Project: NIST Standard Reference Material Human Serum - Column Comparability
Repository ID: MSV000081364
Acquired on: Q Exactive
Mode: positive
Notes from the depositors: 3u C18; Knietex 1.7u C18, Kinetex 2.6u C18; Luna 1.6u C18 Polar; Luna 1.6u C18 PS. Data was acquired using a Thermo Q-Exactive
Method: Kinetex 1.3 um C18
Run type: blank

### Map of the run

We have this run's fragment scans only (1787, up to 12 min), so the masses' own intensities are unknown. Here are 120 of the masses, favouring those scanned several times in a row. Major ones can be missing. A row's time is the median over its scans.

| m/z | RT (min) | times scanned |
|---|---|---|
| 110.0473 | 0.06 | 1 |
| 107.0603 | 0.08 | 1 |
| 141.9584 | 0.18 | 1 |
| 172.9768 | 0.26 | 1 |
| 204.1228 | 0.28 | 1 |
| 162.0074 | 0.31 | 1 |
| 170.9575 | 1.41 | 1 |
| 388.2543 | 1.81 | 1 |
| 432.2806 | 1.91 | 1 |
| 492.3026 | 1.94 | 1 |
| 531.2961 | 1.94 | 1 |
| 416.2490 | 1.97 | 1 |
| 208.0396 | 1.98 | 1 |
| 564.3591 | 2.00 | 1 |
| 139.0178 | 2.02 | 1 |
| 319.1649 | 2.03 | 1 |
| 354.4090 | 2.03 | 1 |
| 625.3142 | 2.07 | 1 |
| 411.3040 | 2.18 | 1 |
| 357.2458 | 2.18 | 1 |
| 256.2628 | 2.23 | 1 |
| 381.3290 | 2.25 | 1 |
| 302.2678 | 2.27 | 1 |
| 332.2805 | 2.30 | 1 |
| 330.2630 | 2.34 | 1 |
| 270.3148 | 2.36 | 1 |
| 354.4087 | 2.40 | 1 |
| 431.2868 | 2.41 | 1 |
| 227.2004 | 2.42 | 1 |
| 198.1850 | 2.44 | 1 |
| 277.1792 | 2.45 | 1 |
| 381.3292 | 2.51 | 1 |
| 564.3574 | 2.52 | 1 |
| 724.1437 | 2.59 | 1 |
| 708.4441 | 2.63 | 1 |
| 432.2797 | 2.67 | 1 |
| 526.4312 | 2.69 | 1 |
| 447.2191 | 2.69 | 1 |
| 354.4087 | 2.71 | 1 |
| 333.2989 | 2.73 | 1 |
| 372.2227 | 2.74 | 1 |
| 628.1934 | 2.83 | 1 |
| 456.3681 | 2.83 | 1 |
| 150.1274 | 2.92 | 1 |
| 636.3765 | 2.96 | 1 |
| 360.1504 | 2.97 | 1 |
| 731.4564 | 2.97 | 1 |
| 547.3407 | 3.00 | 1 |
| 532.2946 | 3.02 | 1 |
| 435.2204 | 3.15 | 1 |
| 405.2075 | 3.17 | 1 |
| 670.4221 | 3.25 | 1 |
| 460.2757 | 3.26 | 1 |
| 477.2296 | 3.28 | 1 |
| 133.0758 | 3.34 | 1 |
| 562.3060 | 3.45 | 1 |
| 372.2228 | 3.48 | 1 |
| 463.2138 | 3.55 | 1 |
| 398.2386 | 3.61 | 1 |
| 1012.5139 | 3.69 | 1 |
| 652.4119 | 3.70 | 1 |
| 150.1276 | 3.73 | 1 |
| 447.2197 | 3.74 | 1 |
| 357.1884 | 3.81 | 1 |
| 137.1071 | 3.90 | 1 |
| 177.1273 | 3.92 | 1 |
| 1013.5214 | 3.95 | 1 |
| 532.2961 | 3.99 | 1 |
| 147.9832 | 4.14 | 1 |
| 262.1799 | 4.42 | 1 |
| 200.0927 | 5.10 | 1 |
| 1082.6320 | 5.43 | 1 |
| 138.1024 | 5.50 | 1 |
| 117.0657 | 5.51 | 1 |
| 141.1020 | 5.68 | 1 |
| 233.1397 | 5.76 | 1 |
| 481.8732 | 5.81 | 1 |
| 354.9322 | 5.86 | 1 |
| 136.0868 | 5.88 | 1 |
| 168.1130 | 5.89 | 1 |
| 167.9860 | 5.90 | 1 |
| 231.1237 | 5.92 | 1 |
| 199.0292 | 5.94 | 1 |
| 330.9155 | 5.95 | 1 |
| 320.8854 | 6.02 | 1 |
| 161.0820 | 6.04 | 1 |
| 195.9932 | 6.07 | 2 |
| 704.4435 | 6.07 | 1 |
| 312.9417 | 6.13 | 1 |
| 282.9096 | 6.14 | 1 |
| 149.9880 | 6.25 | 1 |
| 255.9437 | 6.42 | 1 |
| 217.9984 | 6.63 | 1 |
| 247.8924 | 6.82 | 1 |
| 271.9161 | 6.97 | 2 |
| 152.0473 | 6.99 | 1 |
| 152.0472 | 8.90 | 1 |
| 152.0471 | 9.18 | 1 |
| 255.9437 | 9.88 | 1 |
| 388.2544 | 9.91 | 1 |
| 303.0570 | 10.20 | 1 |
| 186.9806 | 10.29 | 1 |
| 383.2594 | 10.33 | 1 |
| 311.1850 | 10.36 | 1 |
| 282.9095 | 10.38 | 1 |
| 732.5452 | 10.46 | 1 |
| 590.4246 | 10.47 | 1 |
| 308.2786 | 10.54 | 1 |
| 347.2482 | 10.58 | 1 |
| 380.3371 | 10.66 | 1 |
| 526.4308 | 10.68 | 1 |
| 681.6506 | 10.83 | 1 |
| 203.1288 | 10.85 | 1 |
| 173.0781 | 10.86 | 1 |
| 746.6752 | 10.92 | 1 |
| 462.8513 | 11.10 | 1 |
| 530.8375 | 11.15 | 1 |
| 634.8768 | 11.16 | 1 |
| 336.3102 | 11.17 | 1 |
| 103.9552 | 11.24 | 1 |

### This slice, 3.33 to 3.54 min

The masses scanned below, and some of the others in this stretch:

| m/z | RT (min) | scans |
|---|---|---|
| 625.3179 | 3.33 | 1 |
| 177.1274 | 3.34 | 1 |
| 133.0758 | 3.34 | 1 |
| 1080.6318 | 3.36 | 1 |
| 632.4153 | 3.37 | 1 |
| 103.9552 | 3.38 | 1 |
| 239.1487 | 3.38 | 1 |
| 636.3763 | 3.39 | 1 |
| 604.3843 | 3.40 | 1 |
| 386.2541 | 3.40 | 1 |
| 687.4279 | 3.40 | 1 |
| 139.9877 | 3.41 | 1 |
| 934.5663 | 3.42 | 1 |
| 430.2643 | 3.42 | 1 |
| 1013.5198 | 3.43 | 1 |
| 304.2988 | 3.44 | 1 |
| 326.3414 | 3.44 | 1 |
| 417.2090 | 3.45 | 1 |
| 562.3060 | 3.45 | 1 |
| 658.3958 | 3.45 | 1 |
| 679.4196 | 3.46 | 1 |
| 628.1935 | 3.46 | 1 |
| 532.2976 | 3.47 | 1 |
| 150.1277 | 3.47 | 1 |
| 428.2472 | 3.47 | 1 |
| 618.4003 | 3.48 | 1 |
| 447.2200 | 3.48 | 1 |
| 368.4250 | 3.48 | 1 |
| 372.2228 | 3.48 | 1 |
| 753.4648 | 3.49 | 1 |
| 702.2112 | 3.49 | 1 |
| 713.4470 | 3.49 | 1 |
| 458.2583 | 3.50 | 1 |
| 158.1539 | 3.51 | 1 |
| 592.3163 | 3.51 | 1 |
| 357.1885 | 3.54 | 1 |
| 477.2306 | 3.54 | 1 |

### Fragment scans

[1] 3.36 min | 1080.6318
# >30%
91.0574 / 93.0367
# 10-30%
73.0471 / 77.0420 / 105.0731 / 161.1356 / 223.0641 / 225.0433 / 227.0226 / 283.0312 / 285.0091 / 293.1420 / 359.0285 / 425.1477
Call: No confident formula. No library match.

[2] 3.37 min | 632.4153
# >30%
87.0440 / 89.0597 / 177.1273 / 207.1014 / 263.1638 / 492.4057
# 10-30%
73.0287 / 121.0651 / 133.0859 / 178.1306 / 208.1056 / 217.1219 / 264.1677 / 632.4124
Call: By mass alone: 133.0859 C6H13O3+, 121.0651 C8H9O+, 89.0597 C4H9O2+, 87.0440 C4H7O2+, 73.0287 C3H5O2+. Possible markers: 133.0859 (polyethylene glycol unit), 89.0597 (polyethylene glycol unit). No confident formula. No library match.

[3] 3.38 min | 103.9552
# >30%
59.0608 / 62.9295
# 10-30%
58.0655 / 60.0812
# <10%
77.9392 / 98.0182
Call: No confident formula. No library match.

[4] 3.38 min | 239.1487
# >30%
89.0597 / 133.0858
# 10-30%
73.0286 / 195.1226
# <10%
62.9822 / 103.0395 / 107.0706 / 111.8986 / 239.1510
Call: Likely pentaethylene glycol, OCCOCCOCCOCCOCCO or a close isomer (C10H22O6, [M+H]+). Estimated probability 0.81. Likely class: Organooxygen compounds.
Ranked candidates for C10H22O6 [M+H]+:
0.43 pentaethylene glycol, OCCOCCOCCOCCOCCO
0.57 something else
Peak formulas, by exact mass:
73.0286: C3H5O2+
89.0597: C4H9O2+
133.0858: C6H13O3+
195.1226: C8H19O5+ loss of C2H4O
239.1510: C10H23O6+ precursor

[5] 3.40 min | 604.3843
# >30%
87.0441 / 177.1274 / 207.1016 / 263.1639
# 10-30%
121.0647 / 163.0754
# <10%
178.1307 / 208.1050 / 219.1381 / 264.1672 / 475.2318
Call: Tentatively Cc1cc(CCC(=O)OCCOCCOCCOC(=O)CCc2cc(C)c(O)c(C(C)(C)C)c2)cc(C(C)(C)C)c1O (C34H50O8, [M+NH4]+). Estimated probability 0.62. Likely class: Benzene and substituted derivatives.
Ranked candidates for C34H50O8 [M+NH4]+:
0.62 Cc1cc(CCC(=O)OCCOCCOCCOC(=O)CCc2cc(C)c(O)c(C(C)(C)C)c2)cc(C(C)(C)C)c1O
0.38 something else
Peak formulas, by exact mass:
87.0441: C4H7O2+
121.0647: C8H9O+
163.0754: C10H11O2+
177.1274: C12H17O+
207.1016: C12H15O3+
219.1381: C14H19O2+
263.1639: C16H23O3+

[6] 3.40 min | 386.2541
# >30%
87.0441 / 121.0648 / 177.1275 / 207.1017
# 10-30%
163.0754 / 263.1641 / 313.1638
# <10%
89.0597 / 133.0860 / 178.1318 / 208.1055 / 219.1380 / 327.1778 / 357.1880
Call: [M+NH4]+ of C20H32O6, probably Cc1cc(CCC(=O)OCCOCCOCCO)cc(C(C)(C)C)c1O. Estimated probability 0.80. Likely class: Benzene and substituted derivatives.
Ranked candidates for C20H32O6 [M+NH4]+:
0.80 Cc1cc(CCC(=O)OCCOCCOCCO)cc(C(C)(C)C)c1O
0.20 something else
Peak formulas, by exact mass:
87.0441: C4H7O2+
89.0597: C4H9O2+ from *CCOCCO
121.0648: C8H9O+
133.0860: C6H13O3+ from *CCOCCOCCO
163.0754: C10H11O2+
177.1275: C12H17O+ from *Cc1cc(C)c(O)c(C(C)(C)C)c1
207.1017: C12H15O3+
313.1638: C16H25O6+ from *c1cc(CCC(=O)OCCOCCOCCO)cc(C)c1O

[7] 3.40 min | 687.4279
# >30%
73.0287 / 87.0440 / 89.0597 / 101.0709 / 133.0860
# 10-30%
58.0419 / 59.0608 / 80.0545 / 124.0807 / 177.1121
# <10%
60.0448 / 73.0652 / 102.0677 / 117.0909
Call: By mass alone: 133.0860 C6H13O3+, 101.0709 C4H9N2O+, 89.0597 C4H9O2+, 87.0440 C4H7O2+, 73.0652 C4H9O+, 73.0287 C3H5O2+, 59.0608 C2H7N2+. Possible markers: 133.0860 (polyethylene glycol unit), 89.0597 (polyethylene glycol unit). No confident formula. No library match.

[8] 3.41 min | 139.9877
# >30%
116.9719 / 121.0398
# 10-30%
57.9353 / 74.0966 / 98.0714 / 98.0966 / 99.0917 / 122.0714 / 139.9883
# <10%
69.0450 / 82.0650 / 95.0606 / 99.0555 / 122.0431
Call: Reads as inorganic or metal-containing ion. This scan alone may not settle the call. Estimated probability 0.78.

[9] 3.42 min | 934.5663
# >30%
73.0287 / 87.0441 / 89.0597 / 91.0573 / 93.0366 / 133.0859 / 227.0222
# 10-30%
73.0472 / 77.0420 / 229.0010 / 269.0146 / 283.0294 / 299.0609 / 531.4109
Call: By mass alone: 133.0859 C6H13O3+, 89.0597 C4H9O2+, 87.0441 C4H7O2+, 73.0287 C3H5O2+. Possible markers: 133.0859 (polyethylene glycol unit), 89.0597 (polyethylene glycol unit). No confident formula. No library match.

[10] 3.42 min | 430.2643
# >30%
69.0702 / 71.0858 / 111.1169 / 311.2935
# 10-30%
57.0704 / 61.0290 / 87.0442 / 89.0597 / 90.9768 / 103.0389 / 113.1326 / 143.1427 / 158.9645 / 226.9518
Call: By mass alone: 143.1427 C9H19O+, 113.1326 C8H17+, 111.1169 C8H15+, 103.0389 C4H7O3+, 89.0597 C4H9O2+, 87.0442 C4H7O2+, 71.0858 C5H11+, 69.0702 C5H9+, 61.0290 C2H5O2+, 57.0704 C4H9+. Possible markers: 89.0597 (polyethylene glycol unit). Tentative formulas, best first: C18H40NO10+, score 0.40. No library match.

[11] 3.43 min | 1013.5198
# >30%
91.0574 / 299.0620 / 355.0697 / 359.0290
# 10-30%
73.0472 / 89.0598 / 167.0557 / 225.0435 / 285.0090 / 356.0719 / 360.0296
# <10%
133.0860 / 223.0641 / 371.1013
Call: Reads as siloxane background ion. Estimated probability 0.95.

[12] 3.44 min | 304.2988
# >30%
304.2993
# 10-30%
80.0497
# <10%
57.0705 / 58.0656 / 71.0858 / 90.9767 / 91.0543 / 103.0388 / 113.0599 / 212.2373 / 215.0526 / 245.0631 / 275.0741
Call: [M]+ of C21H38N; a weak lead is Benzododecinium, CCCCCCCCCCCC[N+](C)(C)Cc1ccccc1 or something close to it. Estimated probability 0.53.
Ranked candidates for C21H38N [M]+:
0.34 Benzododecinium, CCCCCCCCCCCC[N+](C)(C)Cc1ccccc1
0.10 Cetylpyridinium, CCCCCCCCCCCCCCCC[n+]1ccccc1
0.56 something else
Peak formulas, by exact mass:
57.0705: C4H9+
58.0656: C3H8N+
71.0858: C5H11+
80.0497: C5H6N+
91.0543: C7H7+
212.2373: C14H30N+ loss of C7H8
304.2993: C21H38N+ precursor

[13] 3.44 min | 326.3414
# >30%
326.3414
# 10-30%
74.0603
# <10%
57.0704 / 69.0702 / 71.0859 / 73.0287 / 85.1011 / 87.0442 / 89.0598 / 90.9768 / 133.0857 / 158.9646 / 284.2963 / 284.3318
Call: C21H44NO+; most likely C21H43NO as [M+H]+. No structure assigned. This scan alone may not settle the call. Estimated probability 0.88.
Ranked candidates for C21H43NO [M+H]+:
0.43 N-methyl-N-octadecylacetamide, CCCCCCCCCCCCCCCCCCN(C)C(C)=O
0.57 something else
Peak formulas, by exact mass:
57.0704: C4H9+
69.0702: C5H9+
71.0859: C5H11+
74.0603: C3H8NO+
85.1011: C6H13+
284.3318: C19H42N+ loss of C2H2O
326.3414: C21H44NO+ precursor

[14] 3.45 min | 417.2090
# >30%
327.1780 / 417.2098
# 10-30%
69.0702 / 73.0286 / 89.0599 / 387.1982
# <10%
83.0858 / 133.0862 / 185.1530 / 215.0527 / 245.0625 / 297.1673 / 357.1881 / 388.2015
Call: C18H34NaO9+; most likely C18H34O9 as [M+Na]+. No structure assigned. This ion alone may not settle the call. Estimated probability 0.88.
Peak formulas, by exact mass:
69.0702: C5H9+
73.0286: C3H5O2+
83.0858: C6H11+
89.0599: C4H9O2+
133.0862: C6H13O3+
185.1530: C11H21O2+
215.0527: C7H12NaO6+
245.0625: C8H14NaO7+
297.1673: C14H26NaO5+
327.1780: C15H28NaO6+ loss of C3H6O3
357.1881: C16H30NaO7+ loss of C2H4O2
387.1982: C17H32NaO8+ loss of CH2O
417.2098: C18H34NaO9+ precursor

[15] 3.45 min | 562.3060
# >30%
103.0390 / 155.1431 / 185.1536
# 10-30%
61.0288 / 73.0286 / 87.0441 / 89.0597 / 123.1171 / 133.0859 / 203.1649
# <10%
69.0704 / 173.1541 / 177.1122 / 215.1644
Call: Tentative formulas, best first: C23H48NO14+, score 0.57. If right, neutral C23H44O14, [M+NH4]+. Under C23H48NO14+: assigned ions: 215.1644 C12H23O3+, 203.1649 C11H23O3+, 185.1536 C11H21O2+, 173.1541 C10H21O2+, 155.1431 C10H19O+, 133.0859 C6H13O3+, 123.1171 C9H15+, 103.0390 C4H7O3+, 89.0597 C4H9O2+, 87.0441 C4H7O2+, 73.0286 C3H5O2+, 69.0704 C5H9+, 61.0288 C2H5O2+. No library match.

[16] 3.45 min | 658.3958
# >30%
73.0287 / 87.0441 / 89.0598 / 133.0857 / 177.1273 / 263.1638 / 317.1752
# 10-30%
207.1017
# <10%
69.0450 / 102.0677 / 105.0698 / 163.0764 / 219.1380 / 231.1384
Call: Ion formula probably C37H56NO9+. Estimated probability 0.66.
Peak formulas, by exact mass:
73.0287: C3H5O2+
87.0441: C4H7O2+
105.0698: C8H9+
177.1273: C12H17O+
207.1017: C12H15O3+
219.1380: C14H19O2+
231.1384: C15H19O2+
263.1638: C16H23O3+
317.1752: C19H25O4+

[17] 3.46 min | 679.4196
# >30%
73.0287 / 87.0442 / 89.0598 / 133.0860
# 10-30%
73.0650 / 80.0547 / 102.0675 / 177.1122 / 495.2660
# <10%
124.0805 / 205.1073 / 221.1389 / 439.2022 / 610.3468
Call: By mass alone: 133.0860 C6H13O3+, 89.0598 C4H9O2+, 87.0442 C4H7O2+, 73.0650 C4H9O+, 73.0287 C3H5O2+. Possible markers: 133.0860 (polyethylene glycol unit), 89.0598 (polyethylene glycol unit). No confident formula. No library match.

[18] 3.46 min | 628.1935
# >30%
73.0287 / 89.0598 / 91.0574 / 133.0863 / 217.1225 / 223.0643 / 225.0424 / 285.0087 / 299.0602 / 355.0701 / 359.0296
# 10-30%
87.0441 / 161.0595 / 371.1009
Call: Reads as siloxane background ion. Estimated probability 0.95.

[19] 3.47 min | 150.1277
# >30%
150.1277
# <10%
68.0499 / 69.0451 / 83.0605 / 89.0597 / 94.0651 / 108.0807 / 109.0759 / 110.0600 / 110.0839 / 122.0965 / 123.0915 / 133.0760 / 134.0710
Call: Ion formula C10H16N+; adduct and structure open.

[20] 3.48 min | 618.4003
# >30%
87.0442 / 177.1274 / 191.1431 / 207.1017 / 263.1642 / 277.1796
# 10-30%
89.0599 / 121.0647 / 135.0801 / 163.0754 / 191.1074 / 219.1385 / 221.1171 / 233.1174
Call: C35H56NO8+; most likely C35H52O8 as [M+NH4]+. No structure assigned. Estimated probability 0.93. Likely class: Benzene and substituted derivatives.
Ranked candidates for C35H52O8 [M+NH4]+:
0.06 COc1c(C)cc(CCC(=O)OCCOCCOCCOC(=O)CCc2cc(C)c(O)c(C(C)(C)C)c2)cc1C(C)(C)C
0.05 CCC(C)(C)c1cc(CCC(=O)OCCOCCOCCOC(=O)CCc2cc(C)c(O)c(C(C)(C)C)c2)cc(C)c1O (in silico)
0.03 Cc1cc(CCC(=O)OCCOCCOCCOC(=O)CCc2cc(C(C)(C)C)c(O)c(C)c2C)cc(C(C)(C)C)c1O (in silico)
0.86 something else
Peak formulas, by exact mass:
87.0442: C4H7O2+
121.0647: C8H9O+
135.0801: C9H11O+
163.0754: C10H11O2+
177.1274: C12H17O+
191.1074: C12H15O2+
191.1431: C13H19O+
207.1017: C12H15O3+
219.1385: C14H19O2+
221.1171: C13H17O3+
233.1174: C14H17O3+
263.1642: C16H23O3+
277.1796: C17H25O3+

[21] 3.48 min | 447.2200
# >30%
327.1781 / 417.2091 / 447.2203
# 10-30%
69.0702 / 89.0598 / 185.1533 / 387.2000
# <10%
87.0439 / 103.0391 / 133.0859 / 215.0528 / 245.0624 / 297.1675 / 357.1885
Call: C19H36NaO10+; most likely C19H36O10 as [M+Na]+. No structure assigned. This ion alone may not settle the call. Estimated probability 0.78.
Peak formulas, by exact mass:
69.0702: C5H9+
87.0439: C4H7O2+
89.0598: C4H9O2+
103.0391: C4H7O3+
133.0859: C6H13O3+
185.1533: C11H21O2+
215.0528: C7H12NaO6+
245.0624: C8H14NaO7+
297.1675: C14H26NaO5+
327.1781: C15H28NaO6+
357.1885: C16H30NaO7+ loss of C3H6O3
417.2091: C18H34NaO9+ loss of CH2O
447.2203: C19H36NaO10+ precursor

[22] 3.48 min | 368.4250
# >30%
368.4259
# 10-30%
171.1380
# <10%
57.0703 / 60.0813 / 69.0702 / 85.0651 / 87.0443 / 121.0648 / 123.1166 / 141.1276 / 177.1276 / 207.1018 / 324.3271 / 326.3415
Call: By mass alone: 141.1276 C9H17O+, 123.1166 C9H15+, 121.0648 C8H9O+, 87.0443 C4H7O2+, 85.0651 C5H9O+, 69.0702 C5H9+, 60.0813 C3H10N+, 57.0703 C4H9+. No confident formula. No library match.

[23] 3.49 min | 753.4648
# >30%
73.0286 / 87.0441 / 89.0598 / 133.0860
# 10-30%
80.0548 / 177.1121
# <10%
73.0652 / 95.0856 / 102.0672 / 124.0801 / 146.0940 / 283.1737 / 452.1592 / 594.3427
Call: By mass alone: 133.0860 C6H13O3+, 89.0598 C4H9O2+, 87.0441 C4H7O2+, 73.0652 C4H9O+, 73.0286 C3H5O2+. Possible markers: 133.0860 (polyethylene glycol unit), 89.0598 (polyethylene glycol unit). No confident formula. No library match.

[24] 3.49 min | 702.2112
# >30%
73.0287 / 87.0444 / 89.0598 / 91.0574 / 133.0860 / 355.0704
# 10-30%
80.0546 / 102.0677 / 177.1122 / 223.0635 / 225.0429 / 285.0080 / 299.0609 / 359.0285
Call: Reads as siloxane background ion. Estimated probability 0.95.

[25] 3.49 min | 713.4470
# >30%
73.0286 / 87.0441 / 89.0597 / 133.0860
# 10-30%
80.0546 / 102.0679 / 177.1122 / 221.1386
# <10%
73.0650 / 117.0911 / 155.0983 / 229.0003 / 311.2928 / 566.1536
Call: By mass alone: 133.0860 C6H13O3+, 117.0911 C6H13O2+, 89.0597 C4H9O2+, 87.0441 C4H7O2+, 73.0650 C4H9O+, 73.0286 C3H5O2+. Possible markers: 133.0860 (polyethylene glycol unit), 89.0597 (polyethylene glycol unit). No confident formula. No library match.

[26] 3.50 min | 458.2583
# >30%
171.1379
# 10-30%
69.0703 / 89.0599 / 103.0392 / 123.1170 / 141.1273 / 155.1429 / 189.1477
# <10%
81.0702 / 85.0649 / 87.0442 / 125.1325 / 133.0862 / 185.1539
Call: Tentative formulas, best first: C19H40NO11+, score 0.74. If right, neutral C19H36O11, [M+NH4]+. Under C19H40NO11+: assigned product ions: 189.1477 C10H21O3+, 185.1539 C11H21O2+, 171.1379 C10H19O2+, 155.1429 C10H19O+, 141.1273 C9H17O+, 133.0862 C6H13O3+, 125.1325 C9H17+, 123.1170 C9H15+, 103.0392 C4H7O3+, 89.0599 C4H9O2+, 87.0442 C4H7O2+, 85.0649 C5H9O+, 81.0702 C6H9+, 69.0703 C5H9+. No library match.

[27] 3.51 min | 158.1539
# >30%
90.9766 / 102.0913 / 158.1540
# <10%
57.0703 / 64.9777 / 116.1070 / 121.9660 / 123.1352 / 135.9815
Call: C9H20NO+; most likely C9H19NO as [M+H]+. No structure assigned. Estimated probability 0.99.
Peak formulas, by exact mass:
57.0703: C4H9+
102.0913: C5H12NO+ loss of C4H8
158.1540: C9H20NO+ precursor

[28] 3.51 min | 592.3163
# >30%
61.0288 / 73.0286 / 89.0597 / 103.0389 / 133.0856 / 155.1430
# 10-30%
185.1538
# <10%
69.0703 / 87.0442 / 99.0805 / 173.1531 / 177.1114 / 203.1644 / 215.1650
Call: Ion formula probably C24H50NO15+. Estimated probability 0.66.
Peak formulas, by exact mass:
61.0288: C2H5O2+
69.0703: C5H9+
73.0286: C3H5O2+
87.0442: C4H7O2+
89.0597: C4H9O2+
103.0389: C4H7O3+
133.0856: C6H13O3+
155.1430: C10H19O+
173.1531: C10H21O2+
177.1114: C8H17O4+
185.1538: C11H21O2+
203.1644: C11H23O3+
215.1650: C12H23O3+

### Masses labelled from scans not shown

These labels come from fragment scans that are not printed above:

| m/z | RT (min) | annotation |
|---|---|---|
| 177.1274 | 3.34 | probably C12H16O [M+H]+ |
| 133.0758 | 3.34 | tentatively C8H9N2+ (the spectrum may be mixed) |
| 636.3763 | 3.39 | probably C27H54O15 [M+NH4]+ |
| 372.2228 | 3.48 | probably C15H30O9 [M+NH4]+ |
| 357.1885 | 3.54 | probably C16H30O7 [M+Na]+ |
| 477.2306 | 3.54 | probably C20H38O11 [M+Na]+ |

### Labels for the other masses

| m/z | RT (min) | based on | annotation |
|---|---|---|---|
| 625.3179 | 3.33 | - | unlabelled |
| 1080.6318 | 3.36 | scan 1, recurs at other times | unlabelled (perhaps background, or a peak's tail) |
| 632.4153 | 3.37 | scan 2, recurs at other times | unlabelled (perhaps background, or a peak's tail) |
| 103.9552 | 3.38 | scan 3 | unlabelled |
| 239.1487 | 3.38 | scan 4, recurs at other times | likely pentaethylene glycol or an isomer, C10H22O6 [M+H]+, usually a lab contaminant (perhaps background, or a peak's tail) |
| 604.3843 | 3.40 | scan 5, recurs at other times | tentatively Cc1cc(CCC(=O)OCCOCCOCCOC(=O)CCc2cc(C)c(O)c(C(C)(C)C)c2)cc(C(C)(C)C)c1O, C34H50O8 [M+NH4]+, usually a lab contaminant (perhaps background, or a peak's tail) |
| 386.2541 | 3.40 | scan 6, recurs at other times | likely Cc1cc(CCC(=O)OCCOCCOCCO)cc(C(C)(C)C)c1O, C20H32O6 [M+NH4]+, usually a lab contaminant (perhaps background, or a peak's tail) |
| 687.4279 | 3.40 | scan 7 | unlabelled |
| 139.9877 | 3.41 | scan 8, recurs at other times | probably an inorganic or metal-containing ion (perhaps background, or a peak's tail) |
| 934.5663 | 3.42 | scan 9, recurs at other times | unlabelled (perhaps background, or a peak's tail) |
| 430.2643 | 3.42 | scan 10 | unlabelled |
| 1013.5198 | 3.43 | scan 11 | probably a siloxane background ion |
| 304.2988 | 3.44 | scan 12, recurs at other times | tentatively Benzododecinium or an isomer, C21H38N [M]+, usually a lab contaminant (perhaps background, or a peak's tail) |
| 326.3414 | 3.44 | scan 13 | probably C21H43NO [M+H]+ |
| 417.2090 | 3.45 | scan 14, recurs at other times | probably C18H34O9 [M+Na]+ (perhaps background, or a peak's tail) |
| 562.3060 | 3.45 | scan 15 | unlabelled |
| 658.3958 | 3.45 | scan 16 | tentatively C37H56NO9+ |
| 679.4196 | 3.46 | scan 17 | unlabelled |
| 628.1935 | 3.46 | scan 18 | probably a siloxane background ion |
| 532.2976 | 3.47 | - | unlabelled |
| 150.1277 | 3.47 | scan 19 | probably C10H16N+ |
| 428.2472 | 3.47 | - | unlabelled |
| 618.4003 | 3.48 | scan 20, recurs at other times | probably C35H52O8 [M+NH4]+ (perhaps background, or a peak's tail) |
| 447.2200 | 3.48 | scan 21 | probably C19H36O10 [M+Na]+ |
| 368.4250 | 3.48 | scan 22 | unlabelled |
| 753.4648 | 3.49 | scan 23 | unlabelled |
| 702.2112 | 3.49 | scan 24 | probably a siloxane background ion |
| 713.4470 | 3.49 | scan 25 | unlabelled |
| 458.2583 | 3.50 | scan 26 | unlabelled |
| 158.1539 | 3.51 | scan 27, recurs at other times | probably C9H19NO [M+H]+ (perhaps background, or a peak's tail) |
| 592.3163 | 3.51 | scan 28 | tentatively C24H50NO15+ |